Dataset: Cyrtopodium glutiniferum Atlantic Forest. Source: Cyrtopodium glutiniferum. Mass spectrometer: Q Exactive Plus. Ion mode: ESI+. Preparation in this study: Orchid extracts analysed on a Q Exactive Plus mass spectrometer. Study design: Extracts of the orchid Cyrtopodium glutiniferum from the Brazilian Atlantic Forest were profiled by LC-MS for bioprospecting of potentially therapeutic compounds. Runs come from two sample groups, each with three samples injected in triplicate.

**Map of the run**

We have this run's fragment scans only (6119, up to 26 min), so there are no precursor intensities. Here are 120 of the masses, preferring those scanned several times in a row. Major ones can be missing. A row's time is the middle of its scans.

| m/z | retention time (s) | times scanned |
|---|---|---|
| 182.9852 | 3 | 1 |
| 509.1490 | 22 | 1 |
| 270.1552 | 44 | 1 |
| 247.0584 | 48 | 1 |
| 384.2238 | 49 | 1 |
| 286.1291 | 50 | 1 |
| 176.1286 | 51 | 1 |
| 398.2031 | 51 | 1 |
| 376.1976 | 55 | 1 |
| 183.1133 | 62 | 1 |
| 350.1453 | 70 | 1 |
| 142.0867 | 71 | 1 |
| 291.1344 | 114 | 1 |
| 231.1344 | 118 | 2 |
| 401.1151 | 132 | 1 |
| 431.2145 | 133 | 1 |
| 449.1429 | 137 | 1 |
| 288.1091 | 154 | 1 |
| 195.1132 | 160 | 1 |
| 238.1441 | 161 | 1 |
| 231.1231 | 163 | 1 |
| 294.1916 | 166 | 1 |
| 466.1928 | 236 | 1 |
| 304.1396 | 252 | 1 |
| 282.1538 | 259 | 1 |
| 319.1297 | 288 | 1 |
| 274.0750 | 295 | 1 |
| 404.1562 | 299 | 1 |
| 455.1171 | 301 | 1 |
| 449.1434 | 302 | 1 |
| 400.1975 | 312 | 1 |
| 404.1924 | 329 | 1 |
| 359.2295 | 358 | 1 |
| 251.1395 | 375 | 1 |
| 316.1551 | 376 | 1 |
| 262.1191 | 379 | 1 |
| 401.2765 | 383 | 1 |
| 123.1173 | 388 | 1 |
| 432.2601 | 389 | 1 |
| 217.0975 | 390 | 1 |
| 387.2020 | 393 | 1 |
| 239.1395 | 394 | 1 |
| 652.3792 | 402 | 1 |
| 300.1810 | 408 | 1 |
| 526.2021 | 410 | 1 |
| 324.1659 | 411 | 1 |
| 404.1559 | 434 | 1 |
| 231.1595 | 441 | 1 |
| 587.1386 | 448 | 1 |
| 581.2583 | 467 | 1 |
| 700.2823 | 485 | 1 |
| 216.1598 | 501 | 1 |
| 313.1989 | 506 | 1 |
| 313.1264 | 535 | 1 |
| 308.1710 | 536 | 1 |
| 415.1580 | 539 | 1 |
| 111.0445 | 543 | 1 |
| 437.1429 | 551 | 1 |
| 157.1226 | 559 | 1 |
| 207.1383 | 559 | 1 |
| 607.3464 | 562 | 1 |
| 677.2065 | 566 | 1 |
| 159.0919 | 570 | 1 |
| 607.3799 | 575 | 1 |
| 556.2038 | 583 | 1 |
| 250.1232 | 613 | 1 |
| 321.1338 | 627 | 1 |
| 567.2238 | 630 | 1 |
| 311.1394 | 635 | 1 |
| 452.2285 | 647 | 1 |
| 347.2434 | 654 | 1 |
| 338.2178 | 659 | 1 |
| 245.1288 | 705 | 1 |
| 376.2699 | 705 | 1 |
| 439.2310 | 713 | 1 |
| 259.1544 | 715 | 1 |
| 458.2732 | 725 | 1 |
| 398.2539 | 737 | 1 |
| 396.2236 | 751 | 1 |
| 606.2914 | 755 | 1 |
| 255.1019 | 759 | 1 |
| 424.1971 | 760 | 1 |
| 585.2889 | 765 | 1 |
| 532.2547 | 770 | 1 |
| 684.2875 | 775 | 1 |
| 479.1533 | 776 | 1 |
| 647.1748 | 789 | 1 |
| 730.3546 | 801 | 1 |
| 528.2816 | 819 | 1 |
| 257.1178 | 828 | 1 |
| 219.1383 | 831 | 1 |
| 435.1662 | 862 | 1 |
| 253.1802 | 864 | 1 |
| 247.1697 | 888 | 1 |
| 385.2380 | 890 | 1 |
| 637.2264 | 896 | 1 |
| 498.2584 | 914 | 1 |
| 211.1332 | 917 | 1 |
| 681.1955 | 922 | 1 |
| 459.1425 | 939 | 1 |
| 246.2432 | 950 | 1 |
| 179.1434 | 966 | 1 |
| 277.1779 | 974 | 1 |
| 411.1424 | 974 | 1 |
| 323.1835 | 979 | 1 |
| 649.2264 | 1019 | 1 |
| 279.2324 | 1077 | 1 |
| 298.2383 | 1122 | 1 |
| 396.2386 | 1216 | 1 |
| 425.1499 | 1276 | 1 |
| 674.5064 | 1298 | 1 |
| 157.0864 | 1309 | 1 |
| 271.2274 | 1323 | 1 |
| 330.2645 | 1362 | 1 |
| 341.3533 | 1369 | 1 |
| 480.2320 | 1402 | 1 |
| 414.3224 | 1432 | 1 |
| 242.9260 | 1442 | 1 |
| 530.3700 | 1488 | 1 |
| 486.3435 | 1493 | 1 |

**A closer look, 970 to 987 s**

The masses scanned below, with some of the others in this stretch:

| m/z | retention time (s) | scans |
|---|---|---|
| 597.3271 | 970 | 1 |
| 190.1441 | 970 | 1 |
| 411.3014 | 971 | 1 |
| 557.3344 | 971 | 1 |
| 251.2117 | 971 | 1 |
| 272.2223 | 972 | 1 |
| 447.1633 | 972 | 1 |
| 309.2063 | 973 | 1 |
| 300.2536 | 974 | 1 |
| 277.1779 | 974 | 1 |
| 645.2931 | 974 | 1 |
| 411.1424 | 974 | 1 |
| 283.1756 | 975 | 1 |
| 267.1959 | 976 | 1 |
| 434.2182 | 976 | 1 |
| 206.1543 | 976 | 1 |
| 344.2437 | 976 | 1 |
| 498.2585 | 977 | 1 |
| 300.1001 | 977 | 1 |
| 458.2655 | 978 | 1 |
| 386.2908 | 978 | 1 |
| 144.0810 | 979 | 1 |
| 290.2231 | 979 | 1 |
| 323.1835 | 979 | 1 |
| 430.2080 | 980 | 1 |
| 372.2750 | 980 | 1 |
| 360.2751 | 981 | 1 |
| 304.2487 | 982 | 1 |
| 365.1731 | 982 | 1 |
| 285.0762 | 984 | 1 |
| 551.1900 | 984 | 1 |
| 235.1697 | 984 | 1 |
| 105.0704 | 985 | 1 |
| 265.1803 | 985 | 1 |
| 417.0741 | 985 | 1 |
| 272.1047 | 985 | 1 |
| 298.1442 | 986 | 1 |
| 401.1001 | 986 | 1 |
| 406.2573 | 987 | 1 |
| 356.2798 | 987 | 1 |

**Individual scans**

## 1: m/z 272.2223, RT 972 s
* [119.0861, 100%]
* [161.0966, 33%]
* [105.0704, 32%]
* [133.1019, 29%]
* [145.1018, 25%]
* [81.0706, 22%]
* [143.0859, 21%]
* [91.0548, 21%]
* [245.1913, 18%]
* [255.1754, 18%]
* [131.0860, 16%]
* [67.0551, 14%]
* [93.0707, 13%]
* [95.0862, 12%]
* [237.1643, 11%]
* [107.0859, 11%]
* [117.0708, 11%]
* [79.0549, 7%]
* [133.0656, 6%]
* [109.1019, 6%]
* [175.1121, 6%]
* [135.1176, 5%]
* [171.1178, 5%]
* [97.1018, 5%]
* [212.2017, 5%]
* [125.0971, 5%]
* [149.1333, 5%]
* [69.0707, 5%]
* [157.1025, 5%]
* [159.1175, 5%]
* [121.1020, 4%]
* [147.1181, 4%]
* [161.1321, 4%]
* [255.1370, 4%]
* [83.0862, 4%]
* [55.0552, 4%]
Likely formula C15H26O3 ([M+NH4]+, ion C15H30NO3+).
Assigned peaks:
  212.2017 C13H26NO+
  159.1175 C12H15+
  149.1333 C11H17+
  147.1181 C11H15+
  145.1018 C11H13+
  143.0859 C11H11+
  135.1176 C10H15+
  133.1019 C10H13+
  133.0656 C9H9O+
  131.0860 C10H11+
  125.0971 C8H13O+
  121.1020 C9H13+
  119.0861 C9H11+
  117.0708 C9H9+
  109.1019 C8H13+
  107.0859 C8H11+
  105.0704 C8H9+
  97.1018 C7H13+
  95.0862 C7H11+
  93.0707 C7H9+
  91.0548 C7H7+
  81.0706 C6H9+
  79.0549 C6H7+
  69.0707 C5H9+
  67.0551 C5H7+

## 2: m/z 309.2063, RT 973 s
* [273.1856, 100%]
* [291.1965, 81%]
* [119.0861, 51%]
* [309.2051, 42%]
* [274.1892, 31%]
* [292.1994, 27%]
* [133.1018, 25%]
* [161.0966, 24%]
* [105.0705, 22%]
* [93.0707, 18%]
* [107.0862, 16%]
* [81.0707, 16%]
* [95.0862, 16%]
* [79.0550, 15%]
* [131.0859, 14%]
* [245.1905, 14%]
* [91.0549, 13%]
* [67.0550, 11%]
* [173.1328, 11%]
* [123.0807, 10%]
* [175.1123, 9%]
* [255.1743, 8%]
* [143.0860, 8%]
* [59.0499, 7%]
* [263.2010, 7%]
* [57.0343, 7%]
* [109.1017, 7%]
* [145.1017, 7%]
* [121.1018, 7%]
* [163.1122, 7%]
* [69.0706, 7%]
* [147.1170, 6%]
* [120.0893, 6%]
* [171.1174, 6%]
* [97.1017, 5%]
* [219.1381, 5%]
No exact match. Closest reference: FA 18:2;O3 ([M+H-H2O]+ 311.2217), shifted by -2.0157 (-H2). Ion formula C18H29O4+. The scaffold is a hypothesis.
Assigned peaks:
  309.2051 C18H29O4+ precursor
  291.1965 C18H27O3+
  273.1856 C18H25O2+
  175.1123 C12H15O+
  173.1328 C13H17+
  163.1122 C11H15O+
  161.0966 C11H13O+
  147.1170 C11H15+
  145.1017 C11H13+
  143.0860 C11H11+
  133.1018 C10H13+
  131.0859 C10H11+
  123.0807 C8H11O+
  121.1018 C9H13+
  119.0861 C9H11+
  109.1017 C8H13+
  107.0862 C8H11+
  105.0705 C8H9+
  97.1017 C7H13+
  95.0862 C7H11+
  93.0707 C7H9+
  91.0549 C7H7+
  81.0707 C6H9+
  79.0550 C6H7+
  69.0706 C5H9+
  67.0550 C5H7+

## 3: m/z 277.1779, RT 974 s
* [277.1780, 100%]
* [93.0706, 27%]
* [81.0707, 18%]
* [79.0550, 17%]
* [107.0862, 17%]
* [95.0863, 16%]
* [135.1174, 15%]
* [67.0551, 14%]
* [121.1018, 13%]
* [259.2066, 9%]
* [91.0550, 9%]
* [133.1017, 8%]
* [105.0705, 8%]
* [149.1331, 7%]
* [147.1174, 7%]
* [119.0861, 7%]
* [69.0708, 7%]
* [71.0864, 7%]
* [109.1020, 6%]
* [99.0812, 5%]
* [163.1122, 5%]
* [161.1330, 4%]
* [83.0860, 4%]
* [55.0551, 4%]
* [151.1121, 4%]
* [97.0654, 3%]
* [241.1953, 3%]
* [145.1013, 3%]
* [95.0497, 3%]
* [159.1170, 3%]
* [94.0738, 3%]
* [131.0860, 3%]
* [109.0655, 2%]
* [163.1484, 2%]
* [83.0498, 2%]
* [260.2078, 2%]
Appears at about the same time as scan 1, and together they fit one molecule, C15H26O3, as [M+NH4]+ there and [M+Na]+ here. So this ion is probably C15H26NaO3+.
Assigned peaks:
  277.1780 C15H26NaO3+ precursor
  163.1484 C12H19+
  163.1122 C11H15O+
  161.1330 C12H17+
  159.1170 C12H15+
  151.1121 C10H15O+
  149.1331 C11H17+
  147.1174 C11H15+
  145.1013 C11H13+
  135.1174 C10H15+
  133.1017 C10H13+
  131.0860 C10H11+
  121.1018 C9H13+
  119.0861 C9H11+
  109.1020 C8H13+
  109.0655 C7H9O+
  107.0862 C8H11+
  105.0705 C8H9+
  99.0812 C6H11O+
  97.0654 C6H9O+
  95.0863 C7H11+
  95.0497 C6H7O+
  93.0706 C7H9+
  91.0550 C7H7+
  83.0860 C6H11+
  83.0498 C5H7O+
  81.0707 C6H9+
  79.0550 C6H7+
  71.0864 C5H11+
  69.0708 C5H9+
  67.0551 C5H7+
  55.0551 C4H7+

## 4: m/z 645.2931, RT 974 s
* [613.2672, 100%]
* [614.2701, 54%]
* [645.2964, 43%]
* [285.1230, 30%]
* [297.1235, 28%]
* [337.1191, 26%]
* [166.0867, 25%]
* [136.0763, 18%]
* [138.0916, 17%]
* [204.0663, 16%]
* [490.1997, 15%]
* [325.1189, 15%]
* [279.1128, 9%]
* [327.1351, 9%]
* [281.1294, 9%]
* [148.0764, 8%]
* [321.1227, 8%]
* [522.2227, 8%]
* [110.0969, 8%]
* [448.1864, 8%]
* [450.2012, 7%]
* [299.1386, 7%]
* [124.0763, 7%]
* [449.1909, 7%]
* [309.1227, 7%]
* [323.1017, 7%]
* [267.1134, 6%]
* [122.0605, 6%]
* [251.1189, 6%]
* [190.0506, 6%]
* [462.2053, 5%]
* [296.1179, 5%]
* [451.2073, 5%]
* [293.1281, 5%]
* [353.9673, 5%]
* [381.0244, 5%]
Likely formula C35H40N4O8 ([M+H]+, ion C35H41N4O8+).
Assigned peaks:
  645.2964 C35H41N4O8+ precursor
  613.2672 C34H37N4O7+
  490.1997 C27H28N3O6+
  462.2053 C26H28N3O5+
  337.1191 C19H17N2O4+
  327.1351 C18H19N2O4+
  285.1230 C13H19NO6+•
  281.1294 C17H17N2O2+
  267.1134 C16H15N2O2+
  251.1189 C16H15N2O+
  204.0663 C11H10NO3+
  190.0506 C10H8NO3+
  166.0867 C9H12NO2+
  148.0764 C9H10NO+
  138.0916 C8H12NO+
  136.0763 C8H10NO+
  124.0763 C7H10NO+
  122.0605 C7H8NO+
  110.0969 C7H12N+

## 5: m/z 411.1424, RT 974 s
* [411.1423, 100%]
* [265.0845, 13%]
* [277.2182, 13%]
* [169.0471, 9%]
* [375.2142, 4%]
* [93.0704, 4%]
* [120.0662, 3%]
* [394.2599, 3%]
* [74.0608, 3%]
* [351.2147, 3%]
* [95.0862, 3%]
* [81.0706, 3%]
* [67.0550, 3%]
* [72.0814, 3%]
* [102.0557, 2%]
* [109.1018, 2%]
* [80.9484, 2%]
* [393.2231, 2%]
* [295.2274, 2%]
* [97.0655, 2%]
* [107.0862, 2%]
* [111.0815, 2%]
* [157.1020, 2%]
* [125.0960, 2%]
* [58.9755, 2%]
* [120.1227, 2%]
Likely formula C21H24O7 ([M+Na]+, ion C21H24NaO7+).
Assigned peaks:
  411.1423 C21H24NaO7+ precursor
  265.0845 C15H14NaO3+
  169.0471 C6H10NaO4+
  157.1020 C12H13+
  125.0960 C8H13O+
  111.0815 C7H11O+
  109.1018 C8H13+
  107.0862 C8H11+
  97.0655 C6H9O+
  95.0862 C7H11+
  93.0704 C7H9+
  81.0706 C6H9+
  67.0550 C5H7+

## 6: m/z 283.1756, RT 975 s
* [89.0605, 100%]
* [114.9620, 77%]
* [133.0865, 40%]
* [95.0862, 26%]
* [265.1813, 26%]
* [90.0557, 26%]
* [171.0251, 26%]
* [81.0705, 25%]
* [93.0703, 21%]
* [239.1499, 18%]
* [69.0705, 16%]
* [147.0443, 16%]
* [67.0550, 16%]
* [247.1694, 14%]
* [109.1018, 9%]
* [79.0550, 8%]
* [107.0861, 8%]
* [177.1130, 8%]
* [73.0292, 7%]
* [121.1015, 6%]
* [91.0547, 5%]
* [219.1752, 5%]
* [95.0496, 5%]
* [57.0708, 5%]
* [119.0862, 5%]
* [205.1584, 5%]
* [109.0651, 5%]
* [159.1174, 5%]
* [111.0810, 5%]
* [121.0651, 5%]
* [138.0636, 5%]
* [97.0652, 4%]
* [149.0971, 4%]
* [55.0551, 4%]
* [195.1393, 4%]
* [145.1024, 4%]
[M+H]+ of C12H26O7; best candidate, uncertain: Hexaethylene glycol, OCCOCCOCCOCCOCCOCCO.
Assigned peaks:
  239.1499 C10H23O6+
  177.1130 C8H17O4+
  149.0971 C10H13O+
  145.1024 C11H13+
  133.0865 C6H13O3+
  121.1015 C9H13+
  121.0651 C8H9O+
  119.0862 C9H11+
  111.0810 C7H11O+
  109.1018 C8H13+
  109.0651 C7H9O+
  107.0861 C8H11+
  97.0652 C6H9O+
  95.0862 C7H11+
  95.0496 C6H7O+
  93.0703 C7H9+
  91.0547 C7H7+
  89.0605 C4H9O2+
  81.0705 C6H9+
  79.0550 C6H7+
  73.0292 C3H5O2+
  69.0705 C5H9+
  67.0550 C5H7+
  57.0708 C4H9+
  55.0551 C4H7+
Possible structures for C12H26O7 [M+H]+ (probability):
  Hexaethylene glycol, OCCOCCOCCOCCOCCOCCO, p=0.57
  none of these, p=0.43

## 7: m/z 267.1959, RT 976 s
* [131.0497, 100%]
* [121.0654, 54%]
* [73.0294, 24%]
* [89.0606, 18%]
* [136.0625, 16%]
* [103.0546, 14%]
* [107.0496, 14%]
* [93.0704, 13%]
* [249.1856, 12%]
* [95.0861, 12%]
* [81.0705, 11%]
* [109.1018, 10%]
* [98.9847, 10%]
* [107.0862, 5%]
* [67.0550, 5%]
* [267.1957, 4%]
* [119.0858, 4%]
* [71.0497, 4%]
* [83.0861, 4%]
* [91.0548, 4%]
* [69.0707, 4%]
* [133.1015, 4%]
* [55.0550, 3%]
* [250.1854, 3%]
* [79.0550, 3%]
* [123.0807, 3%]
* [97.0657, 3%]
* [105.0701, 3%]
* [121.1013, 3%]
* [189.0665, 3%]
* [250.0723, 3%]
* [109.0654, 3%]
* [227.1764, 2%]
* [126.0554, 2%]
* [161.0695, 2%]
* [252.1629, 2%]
The ion is C16H27O3+.
Assigned peaks:
  267.1957 C16H27O3+ precursor
  249.1856 C16H25O2+
  131.0497 C9H7O+
  121.0654 C8H9O+
  109.1018 C8H13+
  107.0862 C8H11+
  107.0496 C7H7O+
  103.0546 C8H7+
  95.0861 C7H11+
  93.0704 C7H9+
  81.0705 C6H9+
  73.0294 C3H5O2+
  67.0550 C5H7+

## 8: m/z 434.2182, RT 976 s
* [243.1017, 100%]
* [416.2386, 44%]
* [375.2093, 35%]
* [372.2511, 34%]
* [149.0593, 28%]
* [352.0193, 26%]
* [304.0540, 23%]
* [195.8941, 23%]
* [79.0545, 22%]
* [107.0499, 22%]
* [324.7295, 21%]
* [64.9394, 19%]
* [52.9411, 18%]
The ion is C23H32NO7+.

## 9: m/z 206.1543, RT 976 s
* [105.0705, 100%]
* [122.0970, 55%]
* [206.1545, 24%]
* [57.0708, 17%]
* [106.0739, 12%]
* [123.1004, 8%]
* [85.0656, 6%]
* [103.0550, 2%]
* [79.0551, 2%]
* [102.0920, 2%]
Likely formula C13H19NO ([M+H]+, ion C13H20NO+).
Assigned peaks:
  206.1545 C13H20NO+ precursor
  122.0970 C8H12N+
  105.0705 C8H9+
  85.0656 C5H9O+
  57.0708 C4H9+
Possible structures for C13H19NO [M+H]+ (probability):
  N-(2-phenylethyl)pentanamide, CCCCC(=O)NCCc1ccccc1, p=0.19
  3-methyl-n-(2-phenylethyl)butanamide, CC(C)CC(=O)NCCc1ccccc1, p=0.19
  2-Methylbutyric acid 2-phenylethylamide, CCC(C)C(=O)NCCc1ccccc1, p=0.03
  none of these, p=0.59

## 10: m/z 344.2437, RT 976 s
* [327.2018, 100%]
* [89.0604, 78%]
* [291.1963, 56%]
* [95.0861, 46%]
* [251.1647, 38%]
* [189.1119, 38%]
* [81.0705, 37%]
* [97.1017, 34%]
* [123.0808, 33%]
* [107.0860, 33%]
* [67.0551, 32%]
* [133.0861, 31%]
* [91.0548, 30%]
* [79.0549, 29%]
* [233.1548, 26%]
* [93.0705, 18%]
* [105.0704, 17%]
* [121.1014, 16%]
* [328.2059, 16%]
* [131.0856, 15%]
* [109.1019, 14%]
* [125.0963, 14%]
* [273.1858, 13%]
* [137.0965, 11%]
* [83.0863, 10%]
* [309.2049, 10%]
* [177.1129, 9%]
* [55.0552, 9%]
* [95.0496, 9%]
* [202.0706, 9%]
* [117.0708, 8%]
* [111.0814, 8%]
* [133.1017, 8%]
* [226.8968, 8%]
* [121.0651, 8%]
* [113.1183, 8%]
Likely formula C18H30O5 ([M+NH4]+, ion C18H34NO5+).
Assigned peaks:
  291.1963 C18H27O3+
  273.1858 C18H25O2+
  251.1647 C15H23O3+
  233.1548 C15H21O2+
  137.0965 C9H13O+
  133.1017 C10H13+
  131.0856 C10H11+
  125.0963 C8H13O+
  123.0808 C8H11O+
  121.1014 C9H13+
  121.0651 C8H9O+
  117.0708 C9H9+
  111.0814 C7H11O+
  109.1019 C8H13+
  107.0860 C8H11+
  105.0704 C8H9+
  97.1017 C7H13+
  95.0861 C7H11+
  95.0496 C6H7O+
  93.0705 C7H9+
  91.0548 C7H7+
  83.0863 C6H11+
  81.0705 C6H9+
  79.0549 C6H7+
  67.0551 C5H7+
  55.0552 C4H7+

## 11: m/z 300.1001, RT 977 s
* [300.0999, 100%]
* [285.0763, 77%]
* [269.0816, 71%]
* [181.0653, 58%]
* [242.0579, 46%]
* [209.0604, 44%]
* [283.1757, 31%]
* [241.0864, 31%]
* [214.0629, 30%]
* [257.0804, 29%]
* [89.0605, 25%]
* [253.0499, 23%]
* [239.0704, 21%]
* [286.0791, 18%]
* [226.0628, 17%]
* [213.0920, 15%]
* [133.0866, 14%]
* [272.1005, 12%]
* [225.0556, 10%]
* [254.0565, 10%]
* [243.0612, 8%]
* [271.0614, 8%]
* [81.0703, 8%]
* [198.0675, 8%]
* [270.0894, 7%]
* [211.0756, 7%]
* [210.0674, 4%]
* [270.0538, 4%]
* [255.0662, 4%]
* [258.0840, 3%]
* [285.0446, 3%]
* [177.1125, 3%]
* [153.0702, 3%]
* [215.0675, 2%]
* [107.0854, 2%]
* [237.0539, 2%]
Small ions: 133.0866 C6H13O3+, 89.0605 C4H9O2+, 81.0703 C6H9+.

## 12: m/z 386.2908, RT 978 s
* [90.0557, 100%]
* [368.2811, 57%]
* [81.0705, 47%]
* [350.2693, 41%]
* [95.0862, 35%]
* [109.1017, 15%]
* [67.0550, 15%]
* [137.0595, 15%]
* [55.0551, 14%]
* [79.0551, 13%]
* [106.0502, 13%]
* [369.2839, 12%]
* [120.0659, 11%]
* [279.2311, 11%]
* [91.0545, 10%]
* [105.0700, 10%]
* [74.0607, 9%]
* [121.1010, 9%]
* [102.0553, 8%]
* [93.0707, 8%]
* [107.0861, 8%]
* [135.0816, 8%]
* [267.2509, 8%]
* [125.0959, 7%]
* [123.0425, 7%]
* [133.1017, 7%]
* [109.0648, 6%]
Tentatively the lipid FA 18:1;O2 amide of alanine (C21H39NO5, [M+H]+).
Assigned peaks:
  368.2811 C21H38NO4+
  137.0595 C8H9O2+
  135.0816 C9H11O+
  133.1017 C10H13+
  125.0959 C8H13O+
  121.1010 C9H13+
  120.0659 C4H10NO3+
  109.1017 C8H13+
  109.0648 C7H9O+
  107.0861 C8H11+
  106.0502 C3H8NO3+
  105.0700 C8H9+
  102.0553 C4H8NO2+
  95.0862 C7H11+
  93.0707 C7H9+
  91.0545 C7H7+
  90.0557 C3H8NO2+
  81.0705 C6H9+
  79.0551 C6H7+
  74.0607 C3H8NO+
  67.0550 C5H7+
  55.0551 C4H7+

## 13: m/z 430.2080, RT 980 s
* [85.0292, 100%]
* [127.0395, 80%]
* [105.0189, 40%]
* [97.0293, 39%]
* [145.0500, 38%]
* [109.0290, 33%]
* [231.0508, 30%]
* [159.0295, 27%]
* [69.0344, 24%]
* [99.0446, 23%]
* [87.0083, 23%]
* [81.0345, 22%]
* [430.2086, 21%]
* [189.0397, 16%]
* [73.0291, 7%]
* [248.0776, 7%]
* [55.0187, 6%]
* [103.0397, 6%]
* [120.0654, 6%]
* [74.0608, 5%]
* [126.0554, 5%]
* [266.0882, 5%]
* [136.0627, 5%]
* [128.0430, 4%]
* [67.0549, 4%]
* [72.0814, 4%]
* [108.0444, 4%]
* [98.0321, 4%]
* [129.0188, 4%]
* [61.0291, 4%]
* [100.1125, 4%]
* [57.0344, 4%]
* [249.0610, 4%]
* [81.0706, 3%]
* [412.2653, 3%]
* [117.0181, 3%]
Likely formula C20H28O9 ([M+NH4]+, ion C20H32NO9+).
Assigned peaks:
  430.2086 C20H32NO9+ precursor
  266.0882 C9H16NO8+
  248.0776 C9H14NO7+
  231.0508 C9H11O7+
  189.0397 C7H9O6+
  159.0295 C6H7O5+
  145.0500 C6H9O4+
  127.0395 C6H7O3+
  109.0290 C6H5O2+
  105.0189 C3H5O4+
  103.0397 C4H7O3+
  99.0446 C5H7O2+
  97.0293 C5H5O2+
  87.0083 C3H3O3+
  85.0292 C4H5O2+
  81.0345 C5H5O+
  73.0291 C3H5O2+
  69.0344 C4H5O+
  67.0549 C5H7+
  55.0187 C3H3O+

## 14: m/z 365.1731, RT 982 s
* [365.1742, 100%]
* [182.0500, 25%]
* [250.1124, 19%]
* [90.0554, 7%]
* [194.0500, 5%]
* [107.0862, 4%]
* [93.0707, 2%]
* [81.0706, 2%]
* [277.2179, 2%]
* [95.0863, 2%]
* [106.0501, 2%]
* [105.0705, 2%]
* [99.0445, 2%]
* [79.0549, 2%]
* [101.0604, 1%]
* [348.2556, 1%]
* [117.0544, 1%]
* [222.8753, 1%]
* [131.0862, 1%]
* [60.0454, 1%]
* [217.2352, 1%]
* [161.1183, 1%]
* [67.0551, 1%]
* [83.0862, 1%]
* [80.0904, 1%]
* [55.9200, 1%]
Tentative composition C18H30KO5+. Another ion of the same compound would help confirm this.
Assigned peaks:
  365.1742 C18H30KO5+ precursor
  250.1124 C16H19K+•
  194.0500 C12H11K+•
  182.0500 C11H11K+•
  161.1183 C8H17O3+
  131.0862 C10H11+
  117.0544 C5H9O3+
  107.0862 C8H11+
  105.0705 C8H9+
  101.0604 C5H9O2+
  99.0445 C5H7O2+
  95.0863 C7H11+
  93.0707 C7H9+
  83.0862 C6H11+
  81.0706 C6H9+
  79.0549 C6H7+
  67.0551 C5H7+

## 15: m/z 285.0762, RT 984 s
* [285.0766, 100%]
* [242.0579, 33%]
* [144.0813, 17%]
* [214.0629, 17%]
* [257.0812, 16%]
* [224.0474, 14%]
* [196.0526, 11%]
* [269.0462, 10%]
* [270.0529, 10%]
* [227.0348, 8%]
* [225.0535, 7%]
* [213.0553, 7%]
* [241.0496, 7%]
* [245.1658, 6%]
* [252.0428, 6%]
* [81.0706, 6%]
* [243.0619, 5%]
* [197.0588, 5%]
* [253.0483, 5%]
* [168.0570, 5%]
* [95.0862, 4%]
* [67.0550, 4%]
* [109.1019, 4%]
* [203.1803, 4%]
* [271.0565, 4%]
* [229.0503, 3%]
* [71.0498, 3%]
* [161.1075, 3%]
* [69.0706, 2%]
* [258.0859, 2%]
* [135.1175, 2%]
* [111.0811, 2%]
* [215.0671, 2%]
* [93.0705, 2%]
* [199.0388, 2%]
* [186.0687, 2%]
Likely formula C16H12O5 ([M+H]+, ion C16H13O5+).
Assigned peaks:
  285.0766 C16H13O5+ precursor
  270.0529 C15H10O5+•
  269.0462 C15H9O5+
  252.0428 C15H8O4+•
  242.0579 C14H10O4+•
  229.0503 C13H9O4+
  227.0348 C13H7O4+
  224.0474 C14H8O3+•
  214.0629 C13H10O3+•
  213.0553 C13H9O3+
  196.0526 C13H8O2+•
  168.0570 C12H8O+•
  71.0498 C4H7O+
  67.0550 C5H7+

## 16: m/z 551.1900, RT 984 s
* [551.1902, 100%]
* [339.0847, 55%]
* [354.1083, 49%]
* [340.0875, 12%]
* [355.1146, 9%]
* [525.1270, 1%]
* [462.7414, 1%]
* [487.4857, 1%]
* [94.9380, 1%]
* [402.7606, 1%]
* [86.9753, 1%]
Likely formula C28H32O10 ([M+Na]+, ion C28H32NaO10+).

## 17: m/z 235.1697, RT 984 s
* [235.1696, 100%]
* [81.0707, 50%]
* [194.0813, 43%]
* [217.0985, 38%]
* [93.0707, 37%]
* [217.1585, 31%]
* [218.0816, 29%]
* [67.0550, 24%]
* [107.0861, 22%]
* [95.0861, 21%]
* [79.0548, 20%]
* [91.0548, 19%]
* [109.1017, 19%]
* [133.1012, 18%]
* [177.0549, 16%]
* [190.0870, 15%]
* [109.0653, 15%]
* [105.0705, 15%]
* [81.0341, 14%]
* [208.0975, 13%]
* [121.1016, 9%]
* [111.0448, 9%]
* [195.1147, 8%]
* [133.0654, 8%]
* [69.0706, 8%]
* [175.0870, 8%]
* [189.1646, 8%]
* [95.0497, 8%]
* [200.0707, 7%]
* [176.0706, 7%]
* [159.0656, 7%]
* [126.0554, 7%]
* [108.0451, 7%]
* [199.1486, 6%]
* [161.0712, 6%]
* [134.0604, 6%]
The ion is C15H23O2+.
Assigned peaks:
  235.1696 C15H23O2+ precursor
  199.1486 C15H19+
  189.1646 C14H21+
  133.1012 C10H13+
  133.0654 C9H9O+
  121.1016 C9H13+
  111.0448 C6H7O2+
  109.1017 C8H13+
  109.0653 C7H9O+
  107.0861 C8H11+
  105.0705 C8H9+
  95.0861 C7H11+
  95.0497 C6H7O+
  93.0707 C7H9+
  91.0548 C7H7+
  81.0707 C6H9+
  81.0341 C5H5O+
  79.0548 C6H7+
  69.0706 C5H9+
  67.0550 C5H7+

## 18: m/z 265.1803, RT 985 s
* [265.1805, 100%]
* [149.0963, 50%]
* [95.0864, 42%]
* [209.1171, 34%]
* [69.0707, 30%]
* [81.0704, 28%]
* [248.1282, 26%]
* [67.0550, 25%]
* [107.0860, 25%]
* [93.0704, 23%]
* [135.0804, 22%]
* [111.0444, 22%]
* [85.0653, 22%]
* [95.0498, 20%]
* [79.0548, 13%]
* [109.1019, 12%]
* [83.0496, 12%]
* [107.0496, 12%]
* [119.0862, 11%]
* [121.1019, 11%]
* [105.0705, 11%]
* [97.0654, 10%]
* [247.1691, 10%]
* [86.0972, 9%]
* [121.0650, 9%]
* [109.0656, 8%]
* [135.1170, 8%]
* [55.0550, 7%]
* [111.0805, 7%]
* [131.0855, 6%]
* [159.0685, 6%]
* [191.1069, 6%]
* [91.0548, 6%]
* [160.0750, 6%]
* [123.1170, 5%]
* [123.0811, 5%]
Small ions: 123.1170 C9H15+, 123.0811 C8H11O+, 121.1019 C9H13+, 121.0650 C8H9O+, 119.0862 C9H11+, 111.0444 C6H7O2+, 109.1019 C8H13+, 109.0656 C7H9O+, 107.0860 C8H11+, 107.0496 C7H7O+, 105.0705 C8H9+, 97.0654 C6H9O+, 95.0864 C7H11+, 95.0498 C6H7O+, 93.0704 C7H9+, 91.0548 C7H7+, 86.0972 C5H12N+, 85.0653 C5H9O+, 83.0496 C5H7O+, 81.0704 C6H9+, 79.0548 C6H7+, 69.0707 C5H9+, 67.0550 C5H7+, 55.0550 C4H7+.

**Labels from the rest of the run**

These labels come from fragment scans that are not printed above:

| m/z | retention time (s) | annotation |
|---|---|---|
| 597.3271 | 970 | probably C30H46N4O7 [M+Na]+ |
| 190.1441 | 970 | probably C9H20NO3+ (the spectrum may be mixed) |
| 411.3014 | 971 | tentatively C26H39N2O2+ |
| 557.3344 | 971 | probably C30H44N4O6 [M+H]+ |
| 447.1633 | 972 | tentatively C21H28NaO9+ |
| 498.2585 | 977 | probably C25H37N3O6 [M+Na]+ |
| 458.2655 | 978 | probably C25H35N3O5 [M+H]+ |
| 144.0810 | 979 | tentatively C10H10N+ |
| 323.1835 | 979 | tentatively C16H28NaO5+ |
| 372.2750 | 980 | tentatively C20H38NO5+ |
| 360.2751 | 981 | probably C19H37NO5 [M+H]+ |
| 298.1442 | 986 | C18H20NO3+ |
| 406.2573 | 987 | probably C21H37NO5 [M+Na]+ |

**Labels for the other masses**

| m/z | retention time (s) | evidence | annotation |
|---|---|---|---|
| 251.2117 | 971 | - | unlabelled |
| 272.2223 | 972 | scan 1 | probably C15H26O3 [M+NH4]+ |
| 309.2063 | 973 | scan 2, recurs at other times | C18H29O4+ (perhaps background, or a peak's tail) |
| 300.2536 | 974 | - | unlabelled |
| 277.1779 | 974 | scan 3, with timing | probably [M+Na]+ of the molecule that gives 272.2223 (C15H26O3) |
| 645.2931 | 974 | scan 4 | probably C35H40N4O8 [M+H]+ |
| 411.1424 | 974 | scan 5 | probably C21H24O7 [M+Na]+ |
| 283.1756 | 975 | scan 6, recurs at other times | tentatively Hexaethylene glycol, C12H26O7 [M+H]+, usually a lab contaminant (perhaps background, or a peak's tail) |
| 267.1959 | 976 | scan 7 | C16H27O3+ |
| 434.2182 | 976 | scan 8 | probably C23H32NO7+ |
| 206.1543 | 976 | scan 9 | probably C13H19NO [M+H]+ |
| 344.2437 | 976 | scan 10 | probably C18H30O5 [M+NH4]+ |
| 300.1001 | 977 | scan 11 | unlabelled |
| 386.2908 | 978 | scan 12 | tentatively FA 18:1;O2 amide of alanine, C21H39NO5 [M+H]+ |
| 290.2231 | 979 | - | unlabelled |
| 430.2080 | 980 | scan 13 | probably C20H28O9 [M+NH4]+ |
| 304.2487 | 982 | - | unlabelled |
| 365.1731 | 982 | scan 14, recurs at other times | tentatively C18H30KO5+ (perhaps background, or a peak's tail) |
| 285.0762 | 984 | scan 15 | probably C16H12O5 [M+H]+ |
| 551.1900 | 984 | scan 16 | probably C28H32O10 [M+Na]+ |
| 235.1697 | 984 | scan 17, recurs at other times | C15H23O2+ (perhaps background, or a peak's tail) |
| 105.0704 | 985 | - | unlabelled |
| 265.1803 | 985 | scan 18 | unlabelled |
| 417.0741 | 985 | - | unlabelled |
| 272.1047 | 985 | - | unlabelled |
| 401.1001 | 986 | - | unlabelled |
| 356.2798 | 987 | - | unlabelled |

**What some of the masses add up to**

- At 972 s, 2 masses probably come from one molecule, C15H26O3: 272.2223 [M+NH4]+ and 277.1779 [M+Na]+.